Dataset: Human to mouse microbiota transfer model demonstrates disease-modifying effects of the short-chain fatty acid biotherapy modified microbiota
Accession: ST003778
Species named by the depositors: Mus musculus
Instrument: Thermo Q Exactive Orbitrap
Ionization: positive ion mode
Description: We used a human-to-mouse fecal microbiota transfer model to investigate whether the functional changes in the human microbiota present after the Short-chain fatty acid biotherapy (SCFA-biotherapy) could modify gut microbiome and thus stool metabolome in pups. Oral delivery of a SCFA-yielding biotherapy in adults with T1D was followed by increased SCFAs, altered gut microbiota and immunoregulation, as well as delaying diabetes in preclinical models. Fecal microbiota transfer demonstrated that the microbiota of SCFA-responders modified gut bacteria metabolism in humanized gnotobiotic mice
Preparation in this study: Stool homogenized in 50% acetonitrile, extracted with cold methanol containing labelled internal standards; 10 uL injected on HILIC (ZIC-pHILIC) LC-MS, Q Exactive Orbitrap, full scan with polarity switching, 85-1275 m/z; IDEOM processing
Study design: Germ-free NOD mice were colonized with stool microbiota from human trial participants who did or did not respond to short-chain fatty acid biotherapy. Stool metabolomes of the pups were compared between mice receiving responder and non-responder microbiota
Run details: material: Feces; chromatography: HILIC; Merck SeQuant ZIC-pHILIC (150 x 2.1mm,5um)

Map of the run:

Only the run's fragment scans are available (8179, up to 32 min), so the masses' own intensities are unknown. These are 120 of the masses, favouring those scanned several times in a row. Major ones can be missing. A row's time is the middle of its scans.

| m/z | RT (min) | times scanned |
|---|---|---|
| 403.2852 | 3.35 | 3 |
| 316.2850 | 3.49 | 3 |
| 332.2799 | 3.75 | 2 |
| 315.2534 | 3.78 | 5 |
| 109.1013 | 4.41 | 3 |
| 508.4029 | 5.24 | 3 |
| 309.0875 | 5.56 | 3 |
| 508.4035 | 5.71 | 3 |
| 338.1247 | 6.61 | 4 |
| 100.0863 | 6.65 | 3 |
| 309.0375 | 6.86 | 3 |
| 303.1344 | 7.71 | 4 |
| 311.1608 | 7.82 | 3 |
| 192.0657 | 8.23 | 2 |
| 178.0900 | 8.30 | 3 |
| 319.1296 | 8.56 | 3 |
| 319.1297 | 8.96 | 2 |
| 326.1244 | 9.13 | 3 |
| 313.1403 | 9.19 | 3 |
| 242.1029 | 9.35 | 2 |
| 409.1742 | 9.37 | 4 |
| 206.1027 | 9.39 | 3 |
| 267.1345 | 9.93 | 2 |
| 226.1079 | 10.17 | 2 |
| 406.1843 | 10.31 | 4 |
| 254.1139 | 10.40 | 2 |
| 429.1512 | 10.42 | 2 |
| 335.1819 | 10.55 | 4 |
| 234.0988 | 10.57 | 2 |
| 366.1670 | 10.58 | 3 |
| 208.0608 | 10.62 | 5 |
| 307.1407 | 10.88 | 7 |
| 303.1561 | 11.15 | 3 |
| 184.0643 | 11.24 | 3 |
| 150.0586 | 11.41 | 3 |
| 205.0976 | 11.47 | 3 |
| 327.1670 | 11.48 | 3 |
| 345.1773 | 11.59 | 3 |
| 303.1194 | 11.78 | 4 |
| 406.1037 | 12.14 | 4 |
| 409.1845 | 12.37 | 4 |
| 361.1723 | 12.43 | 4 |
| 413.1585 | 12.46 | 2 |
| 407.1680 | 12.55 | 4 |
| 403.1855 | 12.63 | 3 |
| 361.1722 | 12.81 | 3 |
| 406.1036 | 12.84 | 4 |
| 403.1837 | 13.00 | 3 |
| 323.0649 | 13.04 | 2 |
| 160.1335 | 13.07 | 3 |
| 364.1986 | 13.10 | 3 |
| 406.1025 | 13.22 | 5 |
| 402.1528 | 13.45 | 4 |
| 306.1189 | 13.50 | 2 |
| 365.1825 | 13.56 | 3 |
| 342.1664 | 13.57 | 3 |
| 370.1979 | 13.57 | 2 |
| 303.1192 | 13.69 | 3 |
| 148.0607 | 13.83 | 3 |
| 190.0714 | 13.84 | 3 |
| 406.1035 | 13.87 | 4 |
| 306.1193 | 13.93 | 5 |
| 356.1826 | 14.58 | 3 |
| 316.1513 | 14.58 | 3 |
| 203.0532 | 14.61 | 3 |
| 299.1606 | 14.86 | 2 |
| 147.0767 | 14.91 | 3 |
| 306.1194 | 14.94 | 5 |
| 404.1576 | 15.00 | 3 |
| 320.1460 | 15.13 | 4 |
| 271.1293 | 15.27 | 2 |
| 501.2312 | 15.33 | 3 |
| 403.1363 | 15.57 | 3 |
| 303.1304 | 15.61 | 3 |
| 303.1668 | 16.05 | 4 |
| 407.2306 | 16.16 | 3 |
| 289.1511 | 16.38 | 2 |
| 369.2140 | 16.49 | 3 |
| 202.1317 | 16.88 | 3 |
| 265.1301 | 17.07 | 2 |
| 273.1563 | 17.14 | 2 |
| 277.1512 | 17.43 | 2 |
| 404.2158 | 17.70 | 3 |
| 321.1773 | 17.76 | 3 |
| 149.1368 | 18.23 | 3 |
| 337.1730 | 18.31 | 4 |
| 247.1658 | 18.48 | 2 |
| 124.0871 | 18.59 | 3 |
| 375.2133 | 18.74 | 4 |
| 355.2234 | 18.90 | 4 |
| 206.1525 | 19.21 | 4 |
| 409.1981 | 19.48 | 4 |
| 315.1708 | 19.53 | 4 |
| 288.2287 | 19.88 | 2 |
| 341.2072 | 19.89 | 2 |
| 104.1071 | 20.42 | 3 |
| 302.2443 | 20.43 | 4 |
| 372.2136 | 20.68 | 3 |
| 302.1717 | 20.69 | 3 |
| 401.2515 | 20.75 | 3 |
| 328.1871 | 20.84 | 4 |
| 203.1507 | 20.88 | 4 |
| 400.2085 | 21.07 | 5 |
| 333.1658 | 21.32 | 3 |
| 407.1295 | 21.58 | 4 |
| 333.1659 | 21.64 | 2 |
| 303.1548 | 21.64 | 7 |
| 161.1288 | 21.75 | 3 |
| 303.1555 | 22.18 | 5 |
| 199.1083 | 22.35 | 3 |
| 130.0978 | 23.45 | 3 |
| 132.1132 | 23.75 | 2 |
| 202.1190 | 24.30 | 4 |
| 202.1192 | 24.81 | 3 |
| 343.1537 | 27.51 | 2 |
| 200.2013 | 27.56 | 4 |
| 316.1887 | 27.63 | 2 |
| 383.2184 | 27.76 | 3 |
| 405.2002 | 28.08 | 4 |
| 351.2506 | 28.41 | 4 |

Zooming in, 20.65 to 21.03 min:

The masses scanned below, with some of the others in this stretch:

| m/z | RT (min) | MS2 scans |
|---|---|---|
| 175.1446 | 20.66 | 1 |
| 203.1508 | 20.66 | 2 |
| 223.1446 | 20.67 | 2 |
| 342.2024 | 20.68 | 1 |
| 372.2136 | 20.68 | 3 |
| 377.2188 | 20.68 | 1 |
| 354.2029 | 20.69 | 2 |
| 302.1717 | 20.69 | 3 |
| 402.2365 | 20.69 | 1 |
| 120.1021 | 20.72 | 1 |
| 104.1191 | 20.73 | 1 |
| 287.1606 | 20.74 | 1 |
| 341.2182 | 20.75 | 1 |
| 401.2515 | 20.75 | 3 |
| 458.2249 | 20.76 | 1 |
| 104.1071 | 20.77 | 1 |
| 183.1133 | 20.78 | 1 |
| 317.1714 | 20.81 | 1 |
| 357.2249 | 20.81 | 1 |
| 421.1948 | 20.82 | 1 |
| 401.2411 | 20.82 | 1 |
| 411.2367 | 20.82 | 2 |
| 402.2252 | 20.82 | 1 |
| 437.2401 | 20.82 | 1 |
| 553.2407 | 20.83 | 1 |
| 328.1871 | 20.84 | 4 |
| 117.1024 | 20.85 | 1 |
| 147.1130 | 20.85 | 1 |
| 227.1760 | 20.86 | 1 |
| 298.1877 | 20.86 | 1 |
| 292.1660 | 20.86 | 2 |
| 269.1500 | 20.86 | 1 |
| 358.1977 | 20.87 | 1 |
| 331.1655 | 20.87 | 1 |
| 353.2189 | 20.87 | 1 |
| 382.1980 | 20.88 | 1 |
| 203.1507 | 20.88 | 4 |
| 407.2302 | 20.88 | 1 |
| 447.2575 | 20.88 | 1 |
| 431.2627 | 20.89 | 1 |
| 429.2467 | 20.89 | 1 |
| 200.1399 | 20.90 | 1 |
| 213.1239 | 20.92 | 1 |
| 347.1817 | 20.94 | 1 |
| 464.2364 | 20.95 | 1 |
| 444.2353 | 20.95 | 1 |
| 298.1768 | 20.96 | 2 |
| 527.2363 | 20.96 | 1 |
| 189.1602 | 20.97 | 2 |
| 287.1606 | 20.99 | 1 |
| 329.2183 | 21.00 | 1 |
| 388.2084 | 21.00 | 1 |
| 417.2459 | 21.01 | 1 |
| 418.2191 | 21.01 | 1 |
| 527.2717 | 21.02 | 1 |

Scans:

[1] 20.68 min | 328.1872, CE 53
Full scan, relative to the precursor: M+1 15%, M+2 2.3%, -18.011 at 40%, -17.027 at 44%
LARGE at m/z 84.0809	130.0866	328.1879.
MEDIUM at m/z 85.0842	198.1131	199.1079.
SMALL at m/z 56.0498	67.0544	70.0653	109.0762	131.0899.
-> Ion formula probably C15H26N3O5+. Estimated probability 0.76.
Peaks:
- 328.1879 C15H26N3O5+ precursor
- 199.1079 C9H15N2O3+
- 198.1131 C10H16NO3+
- 130.0866 C6H12NO2+
- 84.0809 C5H10N+
- 70.0653 C4H8N+
- 67.0544 C5H7+

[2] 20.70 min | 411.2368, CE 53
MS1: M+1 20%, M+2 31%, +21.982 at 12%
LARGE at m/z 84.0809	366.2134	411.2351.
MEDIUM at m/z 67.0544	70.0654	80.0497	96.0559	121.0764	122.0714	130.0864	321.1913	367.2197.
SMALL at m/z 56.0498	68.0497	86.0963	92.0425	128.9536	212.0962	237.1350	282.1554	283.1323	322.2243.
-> By mass alone: 130.0864 C6H12NO2+, 122.0714 C6H8N3+, 121.0764 C7H9N2+, 96.0559 C4H6N3+, 86.0963 C5H12N+, 84.0809 C5H10N+, 80.0497 C5H6N+, 70.0654 C4H8N+, 68.0497 C4H6N+, 67.0544 C5H7+, 56.0498 C3H6N+. Ranked ion formulas (unconfirmed): C18H31N6O5+ 0.22.

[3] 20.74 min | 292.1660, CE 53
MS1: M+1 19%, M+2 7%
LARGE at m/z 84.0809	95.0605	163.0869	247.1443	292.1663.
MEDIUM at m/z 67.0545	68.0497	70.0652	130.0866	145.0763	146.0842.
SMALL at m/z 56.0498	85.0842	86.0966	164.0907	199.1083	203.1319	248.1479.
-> Ion formula probably C15H22N3O3+. Estimated probability 0.63.
Peaks:
- 292.1663 C15H22N3O3+ precursor
- 247.1443 C14H19N2O2+
- 199.1083 C9H15N2O3+
- 163.0869 C9H11N2O+
- 145.0763 C9H9N2+
- 130.0866 C6H12NO2+
- 95.0605 C5H7N2+
- 86.0966 C5H12N+
- 84.0809 C5H10N+
- 70.0652 C4H8N+
- 68.0497 C4H6N+
- 67.0545 C5H7+
- 56.0498 C3H6N+

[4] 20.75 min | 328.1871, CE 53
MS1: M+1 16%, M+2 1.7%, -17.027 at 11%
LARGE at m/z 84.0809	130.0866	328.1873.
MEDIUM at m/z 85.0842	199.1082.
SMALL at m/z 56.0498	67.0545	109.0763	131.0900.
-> Ion formula probably C15H26N3O5+. Estimated probability 0.76. Likely class: Carboxylic acids and derivatives.
Peaks:
- 328.1873 C15H26N3O5+ precursor
- 199.1082 C9H15N2O3+
- 130.0866 C6H12NO2+
- 84.0809 C5H10N+

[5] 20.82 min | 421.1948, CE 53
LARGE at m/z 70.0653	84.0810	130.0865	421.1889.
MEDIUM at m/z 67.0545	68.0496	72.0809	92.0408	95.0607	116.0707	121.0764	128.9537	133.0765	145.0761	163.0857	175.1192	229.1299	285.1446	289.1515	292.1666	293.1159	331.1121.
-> By mass alone: 145.0761 C9H9N2+, 133.0765 C8H9N2+, 130.0865 C6H12NO2+, 121.0764 C7H9N2+, 116.0707 C5H10NO2+, 95.0607 C5H7N2+, 84.0810 C5H10N+, 72.0809 C4H10N+, 70.0653 C4H8N+, 68.0496 C4H6N+, 67.0545 C5H7+. The spectrum may be mixed.

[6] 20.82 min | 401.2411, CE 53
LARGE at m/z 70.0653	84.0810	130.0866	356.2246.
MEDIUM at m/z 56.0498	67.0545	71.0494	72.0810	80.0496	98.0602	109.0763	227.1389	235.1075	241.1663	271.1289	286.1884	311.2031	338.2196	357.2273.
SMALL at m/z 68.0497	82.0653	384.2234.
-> By mass alone: 130.0866 C6H12NO2+, 109.0763 C6H9N2+, 98.0602 C5H8NO+, 84.0810 C5H10N+, 80.0496 C5H6N+, 72.0810 C4H10N+, 71.0494 C4H7O+, 70.0653 C4H8N+, 67.0545 C5H7+, 56.0498 C3H6N+. The spectrum may be mixed.

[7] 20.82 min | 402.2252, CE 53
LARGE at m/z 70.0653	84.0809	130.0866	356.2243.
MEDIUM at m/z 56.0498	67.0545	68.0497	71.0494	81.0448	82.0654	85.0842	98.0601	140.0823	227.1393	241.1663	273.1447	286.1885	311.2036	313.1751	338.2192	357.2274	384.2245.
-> By mass alone: 140.0823 C6H10N3O+, 130.0866 C6H12NO2+, 98.0601 C5H8NO+, 84.0809 C5H10N+, 82.0654 C5H8N+, 81.0448 C4H5N2+, 71.0494 C4H7O+, 70.0653 C4H8N+, 68.0497 C4H6N+, 67.0545 C5H7+, 56.0498 C3H6N+. The spectrum may be mixed.

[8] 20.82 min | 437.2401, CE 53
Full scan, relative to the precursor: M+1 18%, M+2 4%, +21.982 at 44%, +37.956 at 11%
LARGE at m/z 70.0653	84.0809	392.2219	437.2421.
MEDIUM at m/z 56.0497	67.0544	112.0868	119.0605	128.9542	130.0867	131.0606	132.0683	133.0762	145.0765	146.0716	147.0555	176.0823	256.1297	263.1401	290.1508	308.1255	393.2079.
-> By mass alone: 146.0716 C8H8N3+, 145.0765 C9H9N2+, 133.0762 C8H9N2+, 131.0606 C8H7N2+, 130.0867 C6H12NO2+, 119.0605 C7H7N2+, 112.0868 C5H10N3+, 84.0809 C5H10N+, 70.0653 C4H8N+, 67.0544 C5H7+, 56.0497 C3H6N+. Ranked ion formulas (unconfirmed): C21H33N4O6+ 0.31.

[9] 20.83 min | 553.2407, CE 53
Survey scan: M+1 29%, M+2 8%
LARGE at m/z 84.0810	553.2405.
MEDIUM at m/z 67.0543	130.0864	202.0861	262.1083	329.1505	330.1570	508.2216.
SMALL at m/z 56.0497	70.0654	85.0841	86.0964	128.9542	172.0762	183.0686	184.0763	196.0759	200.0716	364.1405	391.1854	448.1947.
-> By mass alone: 130.0864 C6H12NO2+, 86.0964 C5H12N+, 84.0810 C5H10N+, 67.0543 C5H7+, 56.0497 C3H6N+. Ranked ion formulas (unconfirmed): C27H41N2O6S2+ 0.25; C26H37N2O11+ 0.17.

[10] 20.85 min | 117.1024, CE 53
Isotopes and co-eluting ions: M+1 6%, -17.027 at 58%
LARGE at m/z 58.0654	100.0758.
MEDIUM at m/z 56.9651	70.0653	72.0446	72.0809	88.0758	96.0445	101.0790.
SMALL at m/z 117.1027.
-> Ion formula C5H13N2O+; adduct and structure open. Estimated probability 1.00.
Peaks:
- 117.1027 C5H13N2O+ precursor
- 100.0758 C5H10NO+
- 88.0758 C4H10NO+
- 72.0809 C4H10N+
- 72.0446 C3H6NO+
- 70.0653 C4H8N+
- 58.0654 C3H8N+
Candidates for C5H12N2O [M+H]+, with the chance of each:
- N-monoacetylalkane-alpha,omega-diamine, CC(=O)NCCCN 10%
- other 90%

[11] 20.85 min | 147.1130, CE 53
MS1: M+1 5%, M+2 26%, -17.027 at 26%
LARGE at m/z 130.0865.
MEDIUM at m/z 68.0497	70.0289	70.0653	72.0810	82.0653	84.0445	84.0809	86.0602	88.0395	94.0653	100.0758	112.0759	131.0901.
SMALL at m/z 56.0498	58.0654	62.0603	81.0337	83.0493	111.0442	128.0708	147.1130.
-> Ion formula C6H15N2O2+; adduct and structure open. Estimated probability 1.00.
Peaks:
- 147.1130 C6H15N2O2+ precursor
- 130.0865 C6H12NO2+
- 112.0759 C6H10NO+
- 100.0758 C5H10NO+
- 94.0653 C6H8N+
- 88.0395 C3H6NO2+
- 86.0602 C4H8NO+
- 84.0809 C5H10N+
- 84.0445 C4H6NO+
- 82.0653 C5H8N+
- 72.0810 C4H10N+
- 70.0653 C4H8N+
- 70.0289 C3H4NO+
- 68.0497 C4H6N+
- 62.0603 C2H8NO+
- 58.0654 C3H8N+

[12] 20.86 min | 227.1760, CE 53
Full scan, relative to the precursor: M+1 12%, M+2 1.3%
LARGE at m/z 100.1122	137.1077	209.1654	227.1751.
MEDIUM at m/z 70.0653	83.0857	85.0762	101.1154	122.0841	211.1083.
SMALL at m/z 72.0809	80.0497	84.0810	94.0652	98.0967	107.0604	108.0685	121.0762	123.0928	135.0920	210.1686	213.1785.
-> Ion formula C12H23N2O2+; adduct and structure open. Estimated probability 0.95.
Peaks:
- 227.1751 C12H23N2O2+ precursor
- 209.1654 C12H21N2O+
- 137.1077 C8H13N2+
- 122.0841 C7H10N2+•
- 121.0762 C7H9N2+
- 100.1122 C6H14N+
- 98.0967 C6H12N+
- 85.0762 C4H9N2+
- 84.0810 C5H10N+
- 83.0857 C6H11+
- 70.0653 C4H8N+

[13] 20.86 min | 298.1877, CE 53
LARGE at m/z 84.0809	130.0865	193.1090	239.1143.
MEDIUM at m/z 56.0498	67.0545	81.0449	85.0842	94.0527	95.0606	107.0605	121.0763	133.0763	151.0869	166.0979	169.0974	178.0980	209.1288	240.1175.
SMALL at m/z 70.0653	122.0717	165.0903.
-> Neutral losses: C3H9N to 239.1143. Ranked ion formulas (unconfirmed): C13H24N5O3+ 0.53. If right, neutral C13H23N5O3, [M+H]+. Assuming C13H24N5O3+: assigned product ions: 239.1143 C10H15N4O3+, 209.1288 C11H17N2O2+, 193.1090 C9H13N4O+, 178.0980 C9H12N3O+, 169.0974 C8H13N2O2+, 166.0979 C8H12N3O+, 151.0869 C8H11N2O+, 133.0763 C8H9N2+, 130.0865 C6H12NO2+, 122.0717 C6H8N3+, 121.0763 C7H9N2+, 107.0605 C6H7N2+, 95.0606 C5H7N2+, 84.0809 C5H10N+, 81.0449 C4H5N2+, 67.0545 C5H7+, 56.0498 C3H6N+. The spectrum may be mixed.

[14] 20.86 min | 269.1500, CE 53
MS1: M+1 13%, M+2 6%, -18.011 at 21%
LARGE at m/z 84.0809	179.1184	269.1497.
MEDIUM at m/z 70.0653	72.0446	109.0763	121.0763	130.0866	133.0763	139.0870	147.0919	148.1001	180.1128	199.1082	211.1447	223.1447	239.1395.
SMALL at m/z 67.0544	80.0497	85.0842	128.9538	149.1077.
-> Ion formula C13H21N2O4+; adduct and structure open. Estimated probability 0.98. Likely class: Carboxylic acids and derivatives.
Peaks:
- 269.1497 C13H21N2O4+ precursor
- 239.1395 C12H19N2O3+
- 223.1447 C12H19N2O2+
- 211.1447 C11H19N2O2+
- 199.1082 C9H15N2O3+
- 179.1184 C10H15N2O+
- 149.1077 C9H13N2+
- 148.1001 C9H12N2+•
- 147.0919 C9H11N2+
- 139.0870 C7H11N2O+
- 133.0763 C8H9N2+
- 130.0866 C6H12NO2+
- 121.0763 C7H9N2+
- 109.0763 C6H9N2+
- 84.0809 C5H10N+
- 80.0497 C5H6N+
- 72.0446 C3H6NO+
- 70.0653 C4H8N+
- 67.0544 C5H7+

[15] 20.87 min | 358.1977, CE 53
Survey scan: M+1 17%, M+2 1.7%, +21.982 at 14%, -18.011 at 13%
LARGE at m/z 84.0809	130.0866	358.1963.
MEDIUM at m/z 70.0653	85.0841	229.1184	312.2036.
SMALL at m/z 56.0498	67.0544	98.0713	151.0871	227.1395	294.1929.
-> Ion formula probably C16H28N3O6+. Estimated probability 0.78.
Peaks:
- 358.1963 C16H28N3O6+ precursor
- 229.1184 C10H17N2O4+
- 227.1395 C11H19N2O3+
- 130.0866 C6H12NO2+
- 84.0809 C5H10N+
- 70.0653 C4H8N+
- 67.0544 C5H7+

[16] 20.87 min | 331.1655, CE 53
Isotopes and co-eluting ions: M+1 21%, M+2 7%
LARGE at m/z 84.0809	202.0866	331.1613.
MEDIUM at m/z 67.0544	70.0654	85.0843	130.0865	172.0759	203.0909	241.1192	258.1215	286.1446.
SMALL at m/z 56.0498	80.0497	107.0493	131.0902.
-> Neutral losses: CH3NO to 286.1446. Ranked ion formulas (unconfirmed): C18H23N2O4+ 0.55. If right, neutral C18H22N2O4, [M+H]+. Assuming C18H23N2O4+: assigned product ions: 286.1446 C17H20NO3+, 241.1192 C11H17N2O4+, 202.0866 C12H12NO2+, 172.0759 C11H10NO+, 130.0865 C6H12NO2+, 107.0493 C7H7O+, 84.0809 C5H10N+, 70.0654 C4H8N+, 67.0544 C5H7+, 56.0498 C3H6N+.

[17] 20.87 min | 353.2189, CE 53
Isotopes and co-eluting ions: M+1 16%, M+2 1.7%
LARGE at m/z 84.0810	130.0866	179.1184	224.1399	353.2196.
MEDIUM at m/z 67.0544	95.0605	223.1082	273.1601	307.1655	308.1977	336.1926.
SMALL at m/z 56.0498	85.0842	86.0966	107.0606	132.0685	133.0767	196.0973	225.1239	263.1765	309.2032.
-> Ion formula C17H29N4O4+; adduct and structure open. Estimated probability 0.93. Likely class: Carboxylic acids and derivatives.
Peaks:
- 353.2196 C17H29N4O4+ precursor
- 336.1926 C17H26N3O4+
- 308.1977 C16H26N3O3+
- 307.1655 C16H23N2O4+
- 273.1601 C16H21N2O2+
- 263.1765 C15H23N2O2+
- 224.1399 C11H18N3O2+
- 223.1082 C11H15N2O3+
- 196.0973 C10H14NO3+
- 179.1184 C10H15N2O+
- 133.0767 C8H9N2+
- 130.0866 C6H12NO2+
- 107.0606 C6H7N2+
- 95.0605 C5H7N2+
- 86.0966 C5H12N+
- 84.0810 C5H10N+
- 67.0544 C5H7+
- 56.0498 C3H6N+

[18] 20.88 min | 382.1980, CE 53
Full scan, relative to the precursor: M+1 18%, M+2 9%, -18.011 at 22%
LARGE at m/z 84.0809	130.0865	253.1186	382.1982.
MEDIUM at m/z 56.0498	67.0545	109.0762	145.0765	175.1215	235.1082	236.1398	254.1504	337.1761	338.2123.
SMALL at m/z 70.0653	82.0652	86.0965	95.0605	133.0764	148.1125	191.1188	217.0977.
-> Neutral losses: CH3NO to 337.1761, C6H10O4 to 236.1398. Ranked ion formulas (unconfirmed): C18H28N3O6+ 0.79. If right, neutral C18H27N3O6, [M+H]+. Assuming C18H28N3O6+: peaks explained: 337.1761 C17H25N2O5+, 254.1504 C12H20N3O3+, 253.1186 C12H17N2O4+, 236.1398 C12H18N3O2+, 235.1082 C12H15N2O3+, 191.1188 C11H15N2O+, 148.1125 C10H14N+, 145.0765 C9H9N2+, 130.0865 C6H12NO2+, 109.0762 C6H9N2+, 95.0605 C5H7N2+, 84.0809 C5H10N+, 70.0653 C4H8N+, 67.0545 C5H7+, 56.0498 C3H6N+.

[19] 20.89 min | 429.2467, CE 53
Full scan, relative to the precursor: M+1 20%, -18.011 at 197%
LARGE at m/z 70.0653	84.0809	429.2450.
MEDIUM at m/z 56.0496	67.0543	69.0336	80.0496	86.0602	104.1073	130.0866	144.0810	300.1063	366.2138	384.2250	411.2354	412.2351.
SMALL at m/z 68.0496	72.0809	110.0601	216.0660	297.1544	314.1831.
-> [M+H]+ of C18H32N6O6; best candidate, uncertain: Glucosepane, NC(CCCCN1CC(O)C(O)CC2NC(=NCCCC(N)C(=O)O)N=C21)C(=O)O. Estimated probability 0.55.
Peaks:
- 429.2450 C18H33N6O6+ precursor
- 411.2354 C18H31N6O5+
- 384.2250 C17H30N5O5+
- 366.2138 C17H28N5O4+
- 314.1831 C13H24N5O4+
- 300.1063 C11H16N4O6+•
- 216.0660 C12H10NO3+
- 144.0810 C10H10N+
- 130.0866 C6H12NO2+
- 110.0601 C6H8NO+
- 104.1073 C5H14NO+
- 86.0602 C4H8NO+
- 84.0809 C5H10N+
- 80.0496 C5H6N+
- 72.0809 C4H10N+
- 70.0653 C4H8N+
- 69.0336 C4H5O+
- 68.0496 C4H6N+
- 67.0543 C5H7+
- 56.0496 C3H6N+
Candidates for C18H32N6O6 [M+H]+, with the chance of each:
- Glucosepane, NC(CCCCN1CC(O)C(O)CC2NC(=NCCCC(N)C(=O)O)N=C21)C(=O)O 55%
- other 45%

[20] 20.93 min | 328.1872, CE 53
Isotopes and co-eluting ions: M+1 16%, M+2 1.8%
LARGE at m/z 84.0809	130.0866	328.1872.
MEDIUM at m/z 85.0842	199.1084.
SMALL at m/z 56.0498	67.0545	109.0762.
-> Ion formula probably C15H26N3O5+. Estimated probability 0.76.
Peaks:
- 328.1872 C15H26N3O5+ precursor
- 199.1084 C9H15N2O3+
- 130.0866 C6H12NO2+
- 84.0809 C5H10N+
- 67.0545 C5H7+
- 56.0498 C3H6N+

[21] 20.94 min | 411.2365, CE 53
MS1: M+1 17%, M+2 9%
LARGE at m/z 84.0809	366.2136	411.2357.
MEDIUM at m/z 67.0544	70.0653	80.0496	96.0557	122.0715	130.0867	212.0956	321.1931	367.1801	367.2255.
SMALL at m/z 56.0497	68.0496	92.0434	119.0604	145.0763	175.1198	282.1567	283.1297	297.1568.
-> Comes out with scan 19, and together they fit one molecule, C18H32N6O6, as [M+H]+ there and [M+H-H2O]+ here. So this ion is probably C18H31N6O5+.
Peaks:
- 411.2357 C18H31N6O5+ precursor
- 366.2136 C17H28N5O4+
- 321.1931 C16H25N4O3+
- 297.1568 C13H21N4O4+
- 283.1297 C13H19N2O5+
- 282.1567 C12H20N5O3+
- 212.0956 C13H12N2O+•
- 175.1198 C6H15N4O2+
- 145.0763 C9H9N2+
- 130.0867 C6H12NO2+
- 122.0715 C6H8N3+
- 119.0604 C7H7N2+
- 96.0557 C4H6N3+
- 84.0809 C5H10N+
- 80.0496 C5H6N+
- 70.0653 C4H8N+
- 68.0496 C4H6N+
- 67.0544 C5H7+
- 56.0497 C3H6N+

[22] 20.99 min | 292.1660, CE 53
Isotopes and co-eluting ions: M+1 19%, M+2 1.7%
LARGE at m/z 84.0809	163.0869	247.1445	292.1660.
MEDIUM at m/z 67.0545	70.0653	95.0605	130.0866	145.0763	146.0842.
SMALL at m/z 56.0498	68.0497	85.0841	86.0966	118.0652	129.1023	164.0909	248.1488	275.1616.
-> Ion formula probably C15H22N3O3+. Estimated probability 0.63.
Peaks:
- 292.1660 C15H22N3O3+ precursor
- 247.1445 C14H19N2O2+
- 163.0869 C9H11N2O+
- 145.0763 C9H9N2+
- 130.0866 C6H12NO2+
- 95.0605 C5H7N2+
- 86.0966 C5H12N+
- 84.0809 C5H10N+
- 70.0653 C4H8N+
- 68.0497 C4H6N+
- 67.0545 C5H7+
- 56.0498 C3H6N+

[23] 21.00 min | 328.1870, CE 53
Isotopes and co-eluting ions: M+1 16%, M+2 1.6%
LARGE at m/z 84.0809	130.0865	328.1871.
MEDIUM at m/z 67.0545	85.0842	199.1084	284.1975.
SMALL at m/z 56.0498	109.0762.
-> Ion formula probably C15H26N3O5+. Estimated probability 0.76.
Peaks:
- 328.1871 C15H26N3O5+ precursor
- 284.1975 C14H26N3O3+
- 199.1084 C9H15N2O3+
- 130.0865 C6H12NO2+
- 84.0809 C5H10N+
- 67.0545 C5H7+
- 56.0498 C3H6N+

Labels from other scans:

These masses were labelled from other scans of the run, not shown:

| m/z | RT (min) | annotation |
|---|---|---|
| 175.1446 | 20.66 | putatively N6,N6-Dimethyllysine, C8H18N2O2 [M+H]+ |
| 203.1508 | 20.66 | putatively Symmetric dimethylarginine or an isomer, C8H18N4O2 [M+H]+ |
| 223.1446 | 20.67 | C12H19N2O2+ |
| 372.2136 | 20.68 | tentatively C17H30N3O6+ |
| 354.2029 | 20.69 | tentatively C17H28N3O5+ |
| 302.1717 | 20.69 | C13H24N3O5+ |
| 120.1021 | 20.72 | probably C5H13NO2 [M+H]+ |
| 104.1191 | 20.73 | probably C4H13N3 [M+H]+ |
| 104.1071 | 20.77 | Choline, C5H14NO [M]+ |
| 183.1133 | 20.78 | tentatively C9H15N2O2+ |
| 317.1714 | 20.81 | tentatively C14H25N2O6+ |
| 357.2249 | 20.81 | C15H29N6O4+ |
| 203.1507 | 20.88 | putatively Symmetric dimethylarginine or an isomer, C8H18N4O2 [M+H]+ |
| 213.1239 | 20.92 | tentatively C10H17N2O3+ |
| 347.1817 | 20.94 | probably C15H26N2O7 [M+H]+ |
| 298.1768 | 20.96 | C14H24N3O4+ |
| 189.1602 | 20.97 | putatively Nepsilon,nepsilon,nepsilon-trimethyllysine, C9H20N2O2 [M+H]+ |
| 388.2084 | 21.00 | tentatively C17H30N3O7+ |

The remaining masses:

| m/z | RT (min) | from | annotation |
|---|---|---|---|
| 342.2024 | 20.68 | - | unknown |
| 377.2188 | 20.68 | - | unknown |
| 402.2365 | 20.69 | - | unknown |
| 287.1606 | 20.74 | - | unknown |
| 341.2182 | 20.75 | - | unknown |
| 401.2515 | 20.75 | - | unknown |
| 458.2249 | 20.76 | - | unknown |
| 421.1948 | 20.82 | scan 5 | unknown |
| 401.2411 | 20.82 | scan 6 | unknown |
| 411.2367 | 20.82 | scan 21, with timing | probably [M+H-H2O]+ of the molecule that gives 429.2467 (tentatively Glucosepane) |
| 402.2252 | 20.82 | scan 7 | unknown |
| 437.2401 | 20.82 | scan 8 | unknown |
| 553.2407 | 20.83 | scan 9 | unknown |
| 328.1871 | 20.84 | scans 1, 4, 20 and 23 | tentatively C15H26N3O5+ |
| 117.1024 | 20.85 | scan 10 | C5H13N2O+ |
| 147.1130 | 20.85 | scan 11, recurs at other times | C6H15N2O2+ (perhaps background, or a peak's tail) |
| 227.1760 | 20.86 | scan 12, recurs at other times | C12H23N2O2+ (perhaps background, or a peak's tail) |
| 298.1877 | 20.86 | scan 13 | unknown |
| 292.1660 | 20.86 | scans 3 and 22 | tentatively C15H22N3O3+ |
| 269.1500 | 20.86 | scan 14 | C13H21N2O4+ |
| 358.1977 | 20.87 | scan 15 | tentatively C16H28N3O6+ |
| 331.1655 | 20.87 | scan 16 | unknown |
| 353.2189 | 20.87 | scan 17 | C17H29N4O4+ |
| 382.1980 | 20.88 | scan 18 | unknown |
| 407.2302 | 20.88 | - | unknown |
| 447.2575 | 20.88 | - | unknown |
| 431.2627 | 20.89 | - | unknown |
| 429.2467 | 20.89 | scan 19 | tentatively Glucosepane, C18H32N6O6 [M+H]+ |
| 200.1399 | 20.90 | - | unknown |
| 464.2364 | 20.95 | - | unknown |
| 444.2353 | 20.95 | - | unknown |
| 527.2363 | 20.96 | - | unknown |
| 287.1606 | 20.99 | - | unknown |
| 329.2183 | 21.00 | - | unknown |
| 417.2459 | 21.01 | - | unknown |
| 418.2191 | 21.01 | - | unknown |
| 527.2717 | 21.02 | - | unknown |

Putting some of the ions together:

- At 20.89 min, 2 masses probably come from one molecule, tentatively Glucosepane (C18H32N6O6): 429.2467 [M+H]+ and 411.2367 [M+H-H2O]+.